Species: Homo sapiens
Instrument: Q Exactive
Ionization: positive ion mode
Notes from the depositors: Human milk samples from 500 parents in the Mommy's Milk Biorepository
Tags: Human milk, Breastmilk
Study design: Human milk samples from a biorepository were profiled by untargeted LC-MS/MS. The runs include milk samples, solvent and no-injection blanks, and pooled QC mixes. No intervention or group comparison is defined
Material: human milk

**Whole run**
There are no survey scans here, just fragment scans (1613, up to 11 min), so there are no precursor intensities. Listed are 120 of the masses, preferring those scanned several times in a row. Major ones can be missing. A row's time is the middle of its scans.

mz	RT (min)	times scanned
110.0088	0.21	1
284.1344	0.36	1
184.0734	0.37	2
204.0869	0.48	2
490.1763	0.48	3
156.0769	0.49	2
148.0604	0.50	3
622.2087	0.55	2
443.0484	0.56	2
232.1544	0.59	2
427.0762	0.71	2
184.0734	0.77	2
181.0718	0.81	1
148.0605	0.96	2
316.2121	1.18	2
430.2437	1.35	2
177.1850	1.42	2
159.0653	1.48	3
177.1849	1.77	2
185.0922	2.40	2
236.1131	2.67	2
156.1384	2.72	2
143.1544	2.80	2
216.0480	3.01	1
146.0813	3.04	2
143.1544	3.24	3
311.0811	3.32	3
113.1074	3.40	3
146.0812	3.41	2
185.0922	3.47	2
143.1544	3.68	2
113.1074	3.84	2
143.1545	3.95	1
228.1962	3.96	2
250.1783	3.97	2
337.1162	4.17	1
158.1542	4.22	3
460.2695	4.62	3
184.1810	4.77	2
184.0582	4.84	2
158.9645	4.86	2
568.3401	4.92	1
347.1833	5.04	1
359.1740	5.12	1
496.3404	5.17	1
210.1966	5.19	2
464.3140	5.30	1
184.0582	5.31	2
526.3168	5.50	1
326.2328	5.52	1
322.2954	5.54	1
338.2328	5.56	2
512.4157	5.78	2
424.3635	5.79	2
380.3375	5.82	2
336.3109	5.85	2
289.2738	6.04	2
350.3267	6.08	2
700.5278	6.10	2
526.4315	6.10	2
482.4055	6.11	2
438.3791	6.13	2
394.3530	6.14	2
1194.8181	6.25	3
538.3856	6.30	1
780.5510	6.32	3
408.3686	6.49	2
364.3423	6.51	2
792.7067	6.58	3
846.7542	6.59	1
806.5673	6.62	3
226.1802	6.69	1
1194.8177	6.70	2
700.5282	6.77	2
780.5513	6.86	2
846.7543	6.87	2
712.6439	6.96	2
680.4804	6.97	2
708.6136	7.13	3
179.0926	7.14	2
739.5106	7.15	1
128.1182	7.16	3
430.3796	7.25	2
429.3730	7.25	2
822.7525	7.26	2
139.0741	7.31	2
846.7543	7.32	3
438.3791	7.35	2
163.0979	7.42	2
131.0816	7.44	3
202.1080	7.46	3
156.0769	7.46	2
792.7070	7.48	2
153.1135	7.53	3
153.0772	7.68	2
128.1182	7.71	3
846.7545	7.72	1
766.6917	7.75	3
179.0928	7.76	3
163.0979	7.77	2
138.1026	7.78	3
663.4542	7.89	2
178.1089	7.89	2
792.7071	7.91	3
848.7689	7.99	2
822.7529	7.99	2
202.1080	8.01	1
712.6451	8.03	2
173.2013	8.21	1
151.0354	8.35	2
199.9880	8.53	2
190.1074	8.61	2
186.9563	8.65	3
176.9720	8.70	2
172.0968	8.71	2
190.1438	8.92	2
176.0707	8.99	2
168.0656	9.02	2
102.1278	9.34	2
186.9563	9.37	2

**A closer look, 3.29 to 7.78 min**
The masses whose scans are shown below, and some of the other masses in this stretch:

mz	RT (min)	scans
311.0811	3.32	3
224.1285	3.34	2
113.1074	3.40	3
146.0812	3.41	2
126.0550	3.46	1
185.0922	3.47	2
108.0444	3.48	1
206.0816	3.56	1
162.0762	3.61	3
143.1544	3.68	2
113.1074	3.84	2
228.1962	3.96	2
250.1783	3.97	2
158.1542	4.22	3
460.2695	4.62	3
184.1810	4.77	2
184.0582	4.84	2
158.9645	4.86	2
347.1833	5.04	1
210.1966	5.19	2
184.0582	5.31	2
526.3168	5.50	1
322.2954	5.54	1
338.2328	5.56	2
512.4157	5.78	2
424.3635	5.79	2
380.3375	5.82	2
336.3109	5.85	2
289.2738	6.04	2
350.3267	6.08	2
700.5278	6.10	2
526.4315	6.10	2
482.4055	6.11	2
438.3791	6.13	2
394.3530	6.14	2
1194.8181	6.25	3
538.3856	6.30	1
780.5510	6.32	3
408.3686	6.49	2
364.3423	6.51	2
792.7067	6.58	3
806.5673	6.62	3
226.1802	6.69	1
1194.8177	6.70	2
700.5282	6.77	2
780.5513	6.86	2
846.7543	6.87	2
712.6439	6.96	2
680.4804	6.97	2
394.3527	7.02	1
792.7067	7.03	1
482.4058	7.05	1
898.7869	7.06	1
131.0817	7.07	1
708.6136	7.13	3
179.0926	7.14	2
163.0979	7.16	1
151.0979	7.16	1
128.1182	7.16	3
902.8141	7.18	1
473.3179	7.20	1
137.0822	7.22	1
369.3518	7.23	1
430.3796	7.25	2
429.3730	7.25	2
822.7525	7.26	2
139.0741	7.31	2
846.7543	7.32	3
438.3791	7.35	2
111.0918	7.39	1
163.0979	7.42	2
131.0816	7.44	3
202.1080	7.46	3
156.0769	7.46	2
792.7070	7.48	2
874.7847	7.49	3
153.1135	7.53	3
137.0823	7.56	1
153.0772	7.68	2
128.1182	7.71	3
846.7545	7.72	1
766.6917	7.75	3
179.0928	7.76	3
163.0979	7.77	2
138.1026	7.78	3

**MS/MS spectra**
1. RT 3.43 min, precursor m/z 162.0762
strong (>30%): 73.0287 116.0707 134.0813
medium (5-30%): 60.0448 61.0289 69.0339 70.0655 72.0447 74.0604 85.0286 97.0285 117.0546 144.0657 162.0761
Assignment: The ion is C6H12NO4+. Confidence 1.00.
Annotated peaks:
- 60.0448: C2H6NO+
- 61.0289: C2H5O2+
- 69.0339: C4H5O+
- 70.0655: C4H8N+
- 72.0447: C3H6NO+
- 73.0287: C3H5O2+
- 74.0604: C3H8NO+
- 85.0286: C4H5O2+
- 97.0285: C5H5O2+
- 116.0707: C5H10NO2+
- 117.0546: C5H9O3+
- 134.0813: C5H12NO3+
- 144.0657: C6H10NO3+
- 162.0761: C6H12NO4+ (precursor)

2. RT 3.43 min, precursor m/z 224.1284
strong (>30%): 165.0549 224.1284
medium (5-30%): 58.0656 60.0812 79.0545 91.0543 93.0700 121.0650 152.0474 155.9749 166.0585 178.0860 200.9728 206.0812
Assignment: The ion is C12H18NO3+. Confidence 1.00.
Annotated peaks:
- 58.0656: C3H8N+
- 60.0812: C3H10N+
- 79.0545: C6H7+
- 91.0543: C7H7+
- 93.0700: C7H9+
- 121.0650: C8H9O+
- 152.0474: C8H8O3+•
- 165.0549: C9H9O3+
- 178.0860: C10H12NO2+
- 224.1284: C12H18NO3+ (precursor)

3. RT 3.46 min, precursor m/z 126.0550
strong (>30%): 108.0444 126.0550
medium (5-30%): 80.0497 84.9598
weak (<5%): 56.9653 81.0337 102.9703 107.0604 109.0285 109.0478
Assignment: C6H8NO2+; most likely C6H7NO2 as [M+H]+. No structure assigned. Confidence 0.96.
Annotated peaks:
- 80.0497: C5H6N+
- 81.0337: C5H5O+
- 108.0444: C6H6NO+
- 109.0285: C6H5O2+
- 126.0550: C6H8NO2+ (precursor)
Possible structures for C6H7NO2 [M+H]+ (probability):
- 4-aminobenzene-1,3-diol, Nc1ccc(O)cc1O 0.11
- 4-Aminocatechol, Nc1ccc(O)c(O)c1 0.11
- 3-aminobenzene-1,2-diol, Nc1cccc(O)c1O 0.07
- 2-aminobenzene-1,3-diol, Nc1c(O)cccc1O 0.05
- aminohydroquinone, Nc1cc(O)ccc1O 0.04
- none of these 0.62

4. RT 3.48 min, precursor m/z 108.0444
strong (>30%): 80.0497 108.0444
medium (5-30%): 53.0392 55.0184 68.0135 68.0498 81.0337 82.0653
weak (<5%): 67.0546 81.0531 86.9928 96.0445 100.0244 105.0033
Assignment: The ion is C6H6NO+. Confidence 0.99.
Annotated peaks:
- 53.0392: C4H5+
- 55.0184: C3H3O+
- 68.0135: C3H2NO+
- 80.0497: C5H6N+
- 81.0337: C5H5O+
- 108.0444: C6H6NO+ (precursor)
Possible structures (probability):
- 3-amino-4-hydroxycyclohexa-2,5-dien-1-one, NC1=CC(=O)C=CC1O as [M+H-H2O]+ 0.09
- Pyridine-3-carbaldehyde, O=Cc1cccnc1 as [M+H]+ 0.05
- none of these 0.86

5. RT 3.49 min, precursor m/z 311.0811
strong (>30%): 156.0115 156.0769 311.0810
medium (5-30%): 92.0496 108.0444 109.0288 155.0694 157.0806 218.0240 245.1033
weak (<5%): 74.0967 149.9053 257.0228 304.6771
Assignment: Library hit: Sulfadimethoxine; C12H14N4O4S; [M+H]+; COc1cc(NS(=O)(=O)c2ccc(N)cc2)nc(OC)n1. Alternative with the same formula: Sulfadoxine (COc1ncnc(NS(=O)(=O)c2ccc(N)cc2)c1OC).
Annotated peaks:
- 92.0496: C6H6N+
- 108.0444: C6H6NO+
- 156.0115: C6H6NO2S+
- 156.0769: C6H10N3O2+
- 218.0240: C6H8N3O4S+
- 245.1033: C12H13N4O2+
- 311.0810: C12H15N4O4S+ (precursor)

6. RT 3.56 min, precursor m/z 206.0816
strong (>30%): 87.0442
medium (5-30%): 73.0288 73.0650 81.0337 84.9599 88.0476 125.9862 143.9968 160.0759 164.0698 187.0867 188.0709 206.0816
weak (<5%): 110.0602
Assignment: Tentative composition C11H12NO3+. Confidence 0.51.
Annotated peaks:
- 73.0288: C3H5O2+
- 81.0337: C5H5O+
- 87.0442: C4H7O2+
- 110.0602: C6H8NO+
- 160.0759: C10H10NO+
- 164.0698: C9H10NO2+
- 188.0709: C11H10NO2+
- 206.0816: C11H12NO3+ (precursor)

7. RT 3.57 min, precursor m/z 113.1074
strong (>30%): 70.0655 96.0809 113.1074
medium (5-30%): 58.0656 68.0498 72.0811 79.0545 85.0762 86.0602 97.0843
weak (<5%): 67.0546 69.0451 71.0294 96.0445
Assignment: The ion is C6H13N2+. Confidence 1.00.
Annotated peaks:
- 58.0656: C3H8N+
- 67.0546: C5H7+
- 68.0498: C4H6N+
- 69.0451: C3H5N2+
- 70.0655: C4H8N+
- 72.0811: C4H10N+
- 85.0762: C4H9N2+
- 96.0809: C6H10N+
- 113.1074: C6H13N2+ (precursor)

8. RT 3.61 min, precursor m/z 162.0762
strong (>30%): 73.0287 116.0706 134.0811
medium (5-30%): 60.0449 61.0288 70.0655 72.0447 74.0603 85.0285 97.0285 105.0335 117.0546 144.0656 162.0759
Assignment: The ion is C6H12NO4+. Confidence 1.00.
Annotated peaks:
- 60.0449: C2H6NO+
- 61.0288: C2H5O2+
- 70.0655: C4H8N+
- 72.0447: C3H6NO+
- 73.0287: C3H5O2+
- 74.0603: C3H8NO+
- 85.0285: C4H5O2+
- 97.0285: C5H5O2+
- 116.0706: C5H10NO2+
- 117.0546: C5H9O3+
- 134.0811: C5H12NO3+
- 144.0656: C6H10NO3+
- 162.0759: C6H12NO4+ (precursor)

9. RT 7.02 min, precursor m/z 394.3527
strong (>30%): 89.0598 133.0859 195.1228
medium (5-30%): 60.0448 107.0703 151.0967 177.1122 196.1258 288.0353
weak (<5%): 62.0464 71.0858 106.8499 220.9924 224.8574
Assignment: C21H48NO5+; most likely C21H44O5 as [M+NH4]+. No structure assigned. Confidence 0.96. Likely class: Organooxygen compounds.
Annotated peaks:
- 71.0858: C5H11+
- 107.0703: C4H11O3+
- 151.0967: C6H15O4+
- 195.1228: C8H19O5+
Possible structures for C21H44O5 [M+NH4]+ (probability):
- 2-[2-[2-(2-tridecoxyethoxy)ethoxy]ethoxy]ethanol, CCCCCCCCCCCCCOCCOCCOCCOCCO 0.13
- 2-[2-[2-(2-tridecan-7-yloxyethoxy)ethoxy]ethoxy]ethanol, CCCCCCC(CCCCCC)OCCOCCOCCOCCO 0.06
- CCCCCCCCCCCC(C)OCCOCCOCCOCCO (in silico) 0.04
- none of these 0.77

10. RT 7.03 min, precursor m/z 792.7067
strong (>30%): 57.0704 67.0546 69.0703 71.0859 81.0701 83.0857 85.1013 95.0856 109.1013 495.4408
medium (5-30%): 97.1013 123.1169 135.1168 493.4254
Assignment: triacylglycerol; TG 46:2; C49H90O6; [M+NH4]+.
Annotated peaks:
- 57.0704: C4H9+
- 67.0546: C5H7+
- 69.0703: C5H9+
- 71.0859: C5H11+
- 81.0701: C6H9+
- 83.0857: C6H11+
- 85.1013: C6H13+
- 95.0856: C7H11+
- 97.1013: C7H13+
- 109.1013: C8H13+
- 123.1169: C9H15+
- 135.1168: C10H15+
- 493.4254: C31H57O4+
- 495.4408: C31H59O4+

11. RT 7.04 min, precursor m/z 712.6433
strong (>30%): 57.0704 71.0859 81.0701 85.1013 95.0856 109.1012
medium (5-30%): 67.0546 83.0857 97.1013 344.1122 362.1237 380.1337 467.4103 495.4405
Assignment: Tentative composition C43H86NO6+.
Annotated peaks:
- 57.0704: C4H9+
- 67.0546: C5H7+
- 71.0859: C5H11+
- 81.0701: C6H9+
- 83.0857: C6H11+
- 85.1013: C6H13+
- 95.0856: C7H11+
- 97.1013: C7H13+
- 109.1012: C8H13+
- 467.4103: C29H55O4+
- 495.4405: C31H59O4+

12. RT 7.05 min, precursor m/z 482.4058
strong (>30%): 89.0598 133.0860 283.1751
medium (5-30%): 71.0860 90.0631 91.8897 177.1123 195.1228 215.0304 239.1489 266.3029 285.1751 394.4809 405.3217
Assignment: C25H56NO7+; most likely C25H52O7 as [M+NH4]+. No structure assigned. Confidence 0.95.
Annotated peaks:
- 71.0860: C5H11+
- 195.1228: C8H19O5+
- 239.1489: C10H23O6+
- 283.1751: C12H27O7+
- 405.3217: C22H45O6+
Possible structures for C25H52O7 [M+NH4]+ (probability):
- CCCCCCCCCCCCCOCCOCCOCCOCCOCCOCCO 0.50
- none of these 0.50

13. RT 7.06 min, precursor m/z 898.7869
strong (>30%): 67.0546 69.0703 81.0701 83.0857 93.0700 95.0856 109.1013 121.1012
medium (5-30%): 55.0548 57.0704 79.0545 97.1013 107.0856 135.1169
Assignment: C57H104NO6+; most likely C57H100O6 as [M+NH4]+. No structure assigned. Confidence 0.91. Likely class: Glycerolipids.
Annotated peaks:
- 55.0548: C4H7+
- 57.0704: C4H9+
- 67.0546: C5H7+
- 69.0703: C5H9+
- 79.0545: C6H7+
- 81.0701: C6H9+
- 83.0857: C6H11+
- 93.0700: C7H9+
- 95.0856: C7H11+
- 97.1013: C7H13+
- 107.0856: C8H11+
- 109.1013: C8H13+
- 121.1012: C9H13+
- 135.1169: C10H15+

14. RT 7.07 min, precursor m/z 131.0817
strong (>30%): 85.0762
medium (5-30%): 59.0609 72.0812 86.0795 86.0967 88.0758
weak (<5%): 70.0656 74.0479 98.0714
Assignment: C5H11N2O2+; most likely C5H10N2O2 as [M+H]+. No structure assigned. Confidence 0.98. Likely class: Carboxylic acids and derivatives.
Annotated peaks:
- 59.0609: C2H7N2+
- 72.0812: C4H10N+
- 85.0762: C4H9N2+
- 88.0758: C4H10NO+
Possible structures for C5H10N2O2 [M+H]+ (probability):
- 5-methylpyrazolidine-3-carboxylic acid, CC1CC(C(=O)O)NN1 0.40
- O=C(O)C1CCCNN1 0.12
- 2-(ethyldiazenyl)propanoic acid, CCN=NC(C)C(=O)O 0.08
- piperazine-2-carboxylic acid, O=C(O)C1CNCCN1 0.06
- 1-amino-l-proline, NN1CCCC1C(=O)O 0.05
- none of these 0.29

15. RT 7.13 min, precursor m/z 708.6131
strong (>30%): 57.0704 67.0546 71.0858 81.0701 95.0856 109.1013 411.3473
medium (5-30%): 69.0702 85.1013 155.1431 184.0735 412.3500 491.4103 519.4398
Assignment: Level 3: TG 40:2 | C43H78O6 | [M+NH4]+.
Annotated peaks:
- 57.0704: C4H9+
- 67.0546: C5H7+
- 69.0702: C5H9+
- 71.0858: C5H11+
- 81.0701: C6H9+
- 85.1013: C6H13+
- 95.0856: C7H11+
- 109.1013: C8H13+
- 155.1431: C10H19O+
- 411.3473: C25H47O4+
- 491.4103: C31H55O4+
- 519.4398: C33H59O4+

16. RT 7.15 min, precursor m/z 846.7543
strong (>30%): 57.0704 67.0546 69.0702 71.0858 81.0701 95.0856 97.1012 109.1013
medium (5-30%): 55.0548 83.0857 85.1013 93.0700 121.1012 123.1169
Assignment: C53H100NO6+; most likely C53H96O6 as [M+NH4]+. No structure assigned. Confidence 0.98. Likely class: Glycerolipids.
Annotated peaks:
- 55.0548: C4H7+
- 57.0704: C4H9+
- 67.0546: C5H7+
- 69.0702: C5H9+
- 71.0858: C5H11+
- 81.0701: C6H9+
- 83.0857: C6H11+
- 85.1013: C6H13+
- 93.0700: C7H9+
- 95.0856: C7H11+
- 97.1012: C7H13+
- 109.1013: C8H13+
- 121.1012: C9H13+
- 123.1169: C9H15+

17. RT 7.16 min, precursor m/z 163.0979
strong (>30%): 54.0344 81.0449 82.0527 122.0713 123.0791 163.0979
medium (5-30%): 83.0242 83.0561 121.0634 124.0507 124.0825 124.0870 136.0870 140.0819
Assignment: The ion is C8H11N4+. Confidence 1.00.
Annotated peaks:
- 54.0344: C3H4N+
- 81.0449: C4H5N2+
- 122.0713: C6H8N3+
- 123.0791: C6H9N3+•
- 124.0870: C6H10N3+
- 136.0870: C7H10N3+
- 163.0979: C8H11N4+ (precursor)

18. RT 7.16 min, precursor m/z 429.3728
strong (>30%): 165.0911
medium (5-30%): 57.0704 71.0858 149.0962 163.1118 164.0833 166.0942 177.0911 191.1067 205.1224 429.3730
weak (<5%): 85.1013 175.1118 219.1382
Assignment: The ion is C29H49O2+. Confidence 0.98. Likely class: Prenol lipids.
Annotated peaks:
- 57.0704: C4H9+
- 71.0858: C5H11+
- 85.1013: C6H13+
- 149.0962: C10H13O+
- 163.1118: C11H15O+
- 164.0833: C10H12O2+•
- 165.0911: C10H13O2+
- 177.0911: C11H13O2+
- 191.1067: C12H15O2+
- 205.1224: C13H17O2+
- 219.1382: C14H19O2+
- 429.3730: C29H49O2+ (precursor)
Possible structures for C29H48O2 [M+H]+ (probability):
- Cc1c(C)c2c(c(C)c1O)CCC(C)(C=CCC(C)CCCC(C)CCCC(C)C)O2 0.26
- none of these 0.74

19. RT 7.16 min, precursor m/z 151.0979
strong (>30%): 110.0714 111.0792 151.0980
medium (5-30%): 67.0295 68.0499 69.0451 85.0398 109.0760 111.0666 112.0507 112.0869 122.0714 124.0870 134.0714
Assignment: The ion is C7H11N4+. Confidence 0.99.
Annotated peaks:
- 67.0295: C3H3N2+
- 68.0499: C4H6N+
- 69.0451: C3H5N2+
- 109.0760: C6H9N2+
- 110.0714: C5H8N3+
- 111.0666: C4H7N4+
- 112.0869: C5H10N3+
- 122.0714: C6H8N3+
- 124.0870: C6H10N3+
- 134.0714: C7H8N3+
- 151.0980: C7H11N4+ (precursor)

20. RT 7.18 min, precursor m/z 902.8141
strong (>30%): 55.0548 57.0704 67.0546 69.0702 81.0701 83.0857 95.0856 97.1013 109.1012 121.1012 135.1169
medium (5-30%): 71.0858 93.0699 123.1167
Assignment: C57H108NO6+; most likely C57H104O6 as [M+NH4]+. No structure assigned. Confidence 0.95. Likely class: Glycerolipids.
Annotated peaks:
- 55.0548: C4H7+
- 57.0704: C4H9+
- 67.0546: C5H7+
- 69.0702: C5H9+
- 71.0858: C5H11+
- 81.0701: C6H9+
- 83.0857: C6H11+
- 93.0699: C7H9+
- 95.0856: C7H11+
- 97.1013: C7H13+
- 109.1012: C8H13+
- 121.1012: C9H13+
- 123.1167: C9H15+
- 135.1169: C10H15+

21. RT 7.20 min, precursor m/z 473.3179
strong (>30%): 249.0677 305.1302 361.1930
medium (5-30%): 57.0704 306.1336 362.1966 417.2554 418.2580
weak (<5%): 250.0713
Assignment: C29H46O3P+; most likely C29H45O3P as [M+H]+. No structure assigned. Confidence 0.94.
Annotated peaks:
- 57.0704: C4H9+
- 249.0677: C13H14O3P+
- 305.1302: C17H22O3P+
- 361.1930: C21H30O3P+
- 417.2554: C25H38O3P+
Possible structures for C29H45O3P [M+H]+ (probability):
- CC(C)(C)c1ccc(OP(C)(=O)Oc2ccc(C(C)(C)C)cc2C(C)(C)C)c(C(C)(C)C)c1 0.25
- bis(2,4-ditert-butylphenyl) methyl phosphite, COP(Oc1ccc(C(C)(C)C)cc1C(C)(C)C)Oc1ccc(C(C)(C)C)cc1C(C)(C)C 0.14
- Cc1cc(C(C)(C)C)c(OP(O)Oc2ccc(C(C)(C)C)cc2C(C)(C)C)c(C(C)(C)C)c1 0.11
- none of these 0.50

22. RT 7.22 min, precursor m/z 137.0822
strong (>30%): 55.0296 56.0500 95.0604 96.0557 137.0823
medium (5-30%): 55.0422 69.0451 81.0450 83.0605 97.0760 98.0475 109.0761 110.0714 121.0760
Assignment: The ion is C6H9N4+. Confidence 0.99.
Annotated peaks:
- 55.0296: C2H3N2+
- 56.0500: C3H6N+
- 69.0451: C3H5N2+
- 81.0450: C4H5N2+
- 83.0605: C4H7N2+
- 95.0604: C5H7N2+
- 96.0557: C4H6N3+
- 97.0760: C5H9N2+
- 110.0714: C5H8N3+
- 137.0823: C6H9N4+ (precursor)

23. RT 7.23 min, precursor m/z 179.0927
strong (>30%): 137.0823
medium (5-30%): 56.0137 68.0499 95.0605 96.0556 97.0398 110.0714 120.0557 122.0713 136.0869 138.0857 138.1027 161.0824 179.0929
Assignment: The ion is C8H11N4O+. Confidence 1.00.
Annotated peaks:
- 56.0137: C2H2NO+
- 68.0499: C4H6N+
- 95.0605: C5H7N2+
- 96.0556: C4H6N3+
- 97.0398: C4H5N2O+
- 110.0714: C5H8N3+
- 120.0557: C6H6N3+
- 122.0713: C6H8N3+
- 136.0869: C7H10N3+
- 137.0823: C6H9N4+
- 161.0824: C8H9N4+
- 179.0929: C8H11N4O+ (precursor)

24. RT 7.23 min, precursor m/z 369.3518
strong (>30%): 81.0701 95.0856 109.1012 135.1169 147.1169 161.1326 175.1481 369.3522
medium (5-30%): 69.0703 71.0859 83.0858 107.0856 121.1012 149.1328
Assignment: The ion is C27H45+. Confidence 1.00. Likely class: Steroids and steroid derivatives.
Annotated peaks:
- 69.0703: C5H9+
- 71.0859: C5H11+
- 81.0701: C6H9+
- 83.0858: C6H11+
- 95.0856: C7H11+
- 107.0856: C8H11+
- 109.1012: C8H13+
- 121.1012: C9H13+
- 135.1169: C10H15+
- 147.1169: C11H15+
- 149.1328: C11H17+
- 161.1326: C12H17+
- 175.1481: C13H19+
- 369.3522: C27H45+ (precursor)

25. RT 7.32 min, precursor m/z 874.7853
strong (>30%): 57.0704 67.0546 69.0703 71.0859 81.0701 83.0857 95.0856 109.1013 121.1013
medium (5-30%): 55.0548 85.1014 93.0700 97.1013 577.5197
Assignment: Lipid: TG 52:3 (C55H100O6, [M+NH4]+). Only the total of carbons and double bonds is known.
Annotated peaks:
- 55.0548: C4H7+
- 57.0704: C4H9+
- 67.0546: C5H7+
- 69.0703: C5H9+
- 71.0859: C5H11+
- 81.0701: C6H9+
- 83.0857: C6H11+
- 85.1014: C6H13+
- 93.0700: C7H9+
- 95.0856: C7H11+
- 97.1013: C7H13+
- 109.1013: C8H13+
- 121.1013: C9H13+
- 577.5197: C37H69O4+

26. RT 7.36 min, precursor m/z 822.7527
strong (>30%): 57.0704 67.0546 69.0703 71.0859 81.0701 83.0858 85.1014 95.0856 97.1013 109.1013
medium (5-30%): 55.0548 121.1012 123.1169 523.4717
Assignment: Level 3: TG 48:1 | C51H96O6 | [M+NH4]+.
Annotated peaks:
- 55.0548: C4H7+
- 57.0704: C4H9+
- 67.0546: C5H7+
- 69.0703: C5H9+
- 71.0859: C5H11+
- 81.0701: C6H9+
- 83.0858: C6H11+
- 85.1014: C6H13+
- 95.0856: C7H11+
- 97.1013: C7H13+
- 109.1013: C8H13+
- 121.1012: C9H13+
- 123.1169: C9H15+
- 523.4717: C33H63O4+

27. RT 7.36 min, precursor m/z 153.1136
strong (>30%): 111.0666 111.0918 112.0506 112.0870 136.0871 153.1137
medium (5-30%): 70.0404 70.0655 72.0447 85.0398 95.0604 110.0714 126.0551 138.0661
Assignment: The ion is C7H13N4+. Confidence 0.99.
Annotated peaks:
- 70.0655: C4H8N+
- 95.0604: C5H7N2+
- 110.0714: C5H8N3+
- 111.0666: C4H7N4+
- 111.0918: C6H11N2+
- 112.0870: C5H10N3+
- 136.0871: C7H10N3+
- 153.1137: C7H13N4+ (precursor)

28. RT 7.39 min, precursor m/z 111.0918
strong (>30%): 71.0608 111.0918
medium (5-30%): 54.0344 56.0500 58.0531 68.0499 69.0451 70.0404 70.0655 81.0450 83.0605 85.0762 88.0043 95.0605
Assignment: The ion is C6H11N2+. Confidence 1.00.
Annotated peaks:
- 54.0344: C3H4N+
- 56.0500: C3H6N+
- 68.0499: C4H6N+
- 69.0451: C3H5N2+
- 70.0655: C4H8N+
- 71.0608: C3H7N2+
- 81.0450: C4H5N2+
- 83.0605: C4H7N2+
- 85.0762: C4H9N2+
- 95.0605: C5H7N2+
- 111.0918: C6H11N2+ (precursor)

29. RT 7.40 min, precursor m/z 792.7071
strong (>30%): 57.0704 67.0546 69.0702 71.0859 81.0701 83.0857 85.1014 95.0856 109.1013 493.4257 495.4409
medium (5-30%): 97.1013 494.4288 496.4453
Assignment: triacylglycerol; TG 46:2; C49H90O6; [M+NH4]+.
Annotated peaks:
- 57.0704: C4H9+
- 67.0546: C5H7+
- 69.0702: C5H9+
- 71.0859: C5H11+
- 81.0701: C6H9+
- 83.0857: C6H11+
- 85.1014: C6H13+
- 95.0856: C7H11+
- 97.1013: C7H13+
- 109.1013: C8H13+
- 493.4257: C31H57O4+
- 495.4409: C31H59O4+

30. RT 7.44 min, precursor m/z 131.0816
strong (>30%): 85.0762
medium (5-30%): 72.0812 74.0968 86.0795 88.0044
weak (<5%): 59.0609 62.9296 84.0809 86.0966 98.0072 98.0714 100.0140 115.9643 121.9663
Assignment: C5H11N2O2+; most likely C5H10N2O2 as [M+H]+. No structure assigned. Confidence 0.90.
Annotated peaks:
- 72.0812: C4H10N+
- 85.0762: C4H9N2+
Possible structures for C5H10N2O2 [M+H]+ (probability):
- O=C(O)C1CCCNN1 0.14
- 5-methylpyrazolidine-3-carboxylic acid, CC1CC(C(=O)O)NN1 0.13
- piperazine-2-carboxylic acid, O=C(O)C1CNCCN1 0.08
- 1-amino-l-proline, NN1CCCC1C(=O)O 0.05
- none of these 0.60

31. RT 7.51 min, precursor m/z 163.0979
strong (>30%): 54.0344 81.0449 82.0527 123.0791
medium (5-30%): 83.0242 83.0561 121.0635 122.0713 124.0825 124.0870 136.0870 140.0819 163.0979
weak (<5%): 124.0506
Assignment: The ion is C8H11N4+. Confidence 1.00.
Annotated peaks:
- 54.0344: C3H4N+
- 81.0449: C4H5N2+
- 122.0713: C6H8N3+
- 123.0791: C6H9N3+•
- 124.0870: C6H10N3+
- 136.0870: C7H10N3+
- 163.0979: C8H11N4+ (precursor)

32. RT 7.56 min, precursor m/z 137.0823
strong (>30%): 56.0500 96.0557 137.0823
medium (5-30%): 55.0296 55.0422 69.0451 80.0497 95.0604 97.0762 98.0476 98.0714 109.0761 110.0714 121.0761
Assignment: The ion is C6H9N4+. Confidence 0.96.
Annotated peaks:
- 55.0296: C2H3N2+
- 56.0500: C3H6N+
- 69.0451: C3H5N2+
- 80.0497: C5H6N+
- 95.0604: C5H7N2+
- 96.0557: C4H6N3+
- 97.0762: C5H9N2+
- 98.0714: C4H8N3+
- 110.0714: C5H8N3+
- 137.0823: C6H9N4+ (precursor)

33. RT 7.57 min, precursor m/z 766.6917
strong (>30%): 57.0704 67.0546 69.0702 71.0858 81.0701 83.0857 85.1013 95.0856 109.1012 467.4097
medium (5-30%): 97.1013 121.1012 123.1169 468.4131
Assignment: Level 3: TG 44:1 | C47H88O6 | [M+NH4]+.
Annotated peaks:
- 57.0704: C4H9+
- 67.0546: C5H7+
- 69.0702: C5H9+
- 71.0858: C5H11+
- 81.0701: C6H9+
- 83.0857: C6H11+
- 85.1013: C6H13+
- 95.0856: C7H11+
- 97.1013: C7H13+
- 109.1012: C8H13+
- 121.1012: C9H13+
- 123.1169: C9H15+
- 467.4097: C29H55O4+

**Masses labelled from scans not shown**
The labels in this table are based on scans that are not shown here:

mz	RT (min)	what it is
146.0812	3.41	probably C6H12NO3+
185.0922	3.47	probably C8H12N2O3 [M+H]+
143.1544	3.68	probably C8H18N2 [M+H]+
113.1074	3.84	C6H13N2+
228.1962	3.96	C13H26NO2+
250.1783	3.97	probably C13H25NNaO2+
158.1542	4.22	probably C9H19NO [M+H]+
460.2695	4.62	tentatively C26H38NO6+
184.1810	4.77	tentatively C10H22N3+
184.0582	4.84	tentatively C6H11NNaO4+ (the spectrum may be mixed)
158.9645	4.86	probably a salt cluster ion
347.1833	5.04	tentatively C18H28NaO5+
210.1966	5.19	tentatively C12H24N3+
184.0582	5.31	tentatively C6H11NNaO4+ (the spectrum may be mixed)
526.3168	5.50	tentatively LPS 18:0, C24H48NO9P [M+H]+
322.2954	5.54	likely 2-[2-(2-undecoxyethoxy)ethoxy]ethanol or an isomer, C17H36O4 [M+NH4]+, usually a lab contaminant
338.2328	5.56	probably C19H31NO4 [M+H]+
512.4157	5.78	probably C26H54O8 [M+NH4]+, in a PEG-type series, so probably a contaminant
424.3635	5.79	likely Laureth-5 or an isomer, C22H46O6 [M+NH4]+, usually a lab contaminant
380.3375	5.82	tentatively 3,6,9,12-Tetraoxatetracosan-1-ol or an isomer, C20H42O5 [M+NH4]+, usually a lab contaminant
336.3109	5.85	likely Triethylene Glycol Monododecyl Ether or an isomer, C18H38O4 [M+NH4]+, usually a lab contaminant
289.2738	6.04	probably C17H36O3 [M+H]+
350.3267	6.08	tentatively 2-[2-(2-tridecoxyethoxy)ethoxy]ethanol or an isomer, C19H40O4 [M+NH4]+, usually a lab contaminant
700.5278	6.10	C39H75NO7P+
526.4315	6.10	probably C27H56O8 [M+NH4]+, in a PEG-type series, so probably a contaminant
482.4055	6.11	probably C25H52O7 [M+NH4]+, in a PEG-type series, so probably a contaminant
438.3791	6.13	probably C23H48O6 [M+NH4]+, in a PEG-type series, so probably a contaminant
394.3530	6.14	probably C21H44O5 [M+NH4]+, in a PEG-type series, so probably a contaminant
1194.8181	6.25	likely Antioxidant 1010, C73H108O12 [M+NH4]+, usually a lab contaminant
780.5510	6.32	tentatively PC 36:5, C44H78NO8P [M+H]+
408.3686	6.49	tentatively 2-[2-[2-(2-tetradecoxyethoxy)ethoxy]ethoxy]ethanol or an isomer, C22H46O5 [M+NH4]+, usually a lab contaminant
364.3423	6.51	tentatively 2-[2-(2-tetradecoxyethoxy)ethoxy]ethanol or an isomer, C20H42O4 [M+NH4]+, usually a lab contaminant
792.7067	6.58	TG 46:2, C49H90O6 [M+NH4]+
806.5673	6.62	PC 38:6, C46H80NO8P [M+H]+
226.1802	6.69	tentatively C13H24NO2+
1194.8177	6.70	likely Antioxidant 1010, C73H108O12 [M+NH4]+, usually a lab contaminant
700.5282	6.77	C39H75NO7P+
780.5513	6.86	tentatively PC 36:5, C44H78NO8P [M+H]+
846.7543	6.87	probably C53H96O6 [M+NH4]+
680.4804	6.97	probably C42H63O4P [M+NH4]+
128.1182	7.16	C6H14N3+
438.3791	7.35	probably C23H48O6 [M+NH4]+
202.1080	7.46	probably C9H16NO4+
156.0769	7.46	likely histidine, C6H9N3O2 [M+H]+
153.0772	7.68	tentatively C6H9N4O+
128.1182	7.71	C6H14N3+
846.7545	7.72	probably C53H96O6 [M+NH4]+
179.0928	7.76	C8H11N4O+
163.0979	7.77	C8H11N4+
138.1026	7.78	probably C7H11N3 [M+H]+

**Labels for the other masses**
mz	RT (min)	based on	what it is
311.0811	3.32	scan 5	putatively Sulfadimethoxine or an isomer, C12H14N4O4S [M+H]+, often an added standard
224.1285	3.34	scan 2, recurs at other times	C12H18NO3+ (perhaps background, or a peak's tail)
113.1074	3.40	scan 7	C6H13N2+
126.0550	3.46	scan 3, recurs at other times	probably C6H7NO2 [M+H]+ (perhaps background, or a peak's tail)
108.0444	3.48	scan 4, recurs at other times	C6H6NO+ (perhaps background, or a peak's tail)
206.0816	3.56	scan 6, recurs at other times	tentatively C11H12NO3+ (perhaps background, or a peak's tail)
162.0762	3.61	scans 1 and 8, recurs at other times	C6H12NO4+ (perhaps background, or a peak's tail)
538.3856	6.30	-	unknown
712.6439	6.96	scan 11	tentatively C43H86NO6+
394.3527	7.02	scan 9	probably C21H44O5 [M+NH4]+
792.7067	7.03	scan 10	TG 46:2, C49H90O6 [M+NH4]+
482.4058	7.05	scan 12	probably C25H52O7 [M+NH4]+
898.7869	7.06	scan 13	probably C57H100O6 [M+NH4]+
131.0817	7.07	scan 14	probably C5H10N2O2 [M+H]+
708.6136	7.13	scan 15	TG 40:2, C43H78O6 [M+NH4]+
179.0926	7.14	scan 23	C8H11N4O+
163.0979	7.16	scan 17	C8H11N4+
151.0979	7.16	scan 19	C7H11N4+
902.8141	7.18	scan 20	probably C57H104O6 [M+NH4]+
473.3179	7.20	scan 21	probably C29H45O3P [M+H]+
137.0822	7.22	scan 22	C6H9N4+
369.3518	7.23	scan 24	C27H45+
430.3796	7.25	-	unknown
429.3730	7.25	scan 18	C29H49O2+
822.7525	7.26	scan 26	TG 48:1, C51H96O6 [M+NH4]+
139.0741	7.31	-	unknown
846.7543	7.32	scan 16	probably C53H96O6 [M+NH4]+
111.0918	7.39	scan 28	C6H11N2+
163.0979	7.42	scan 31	C8H11N4+
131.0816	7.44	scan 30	probably C5H10N2O2 [M+H]+
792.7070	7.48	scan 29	TG 46:2, C49H90O6 [M+NH4]+
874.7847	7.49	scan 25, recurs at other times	TG 52:3, C55H100O6 [M+NH4]+ (perhaps background, or a peak's tail)
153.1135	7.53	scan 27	C7H13N4+
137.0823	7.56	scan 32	C6H9N4+
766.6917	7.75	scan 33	TG 44:1, C47H88O6 [M+NH4]+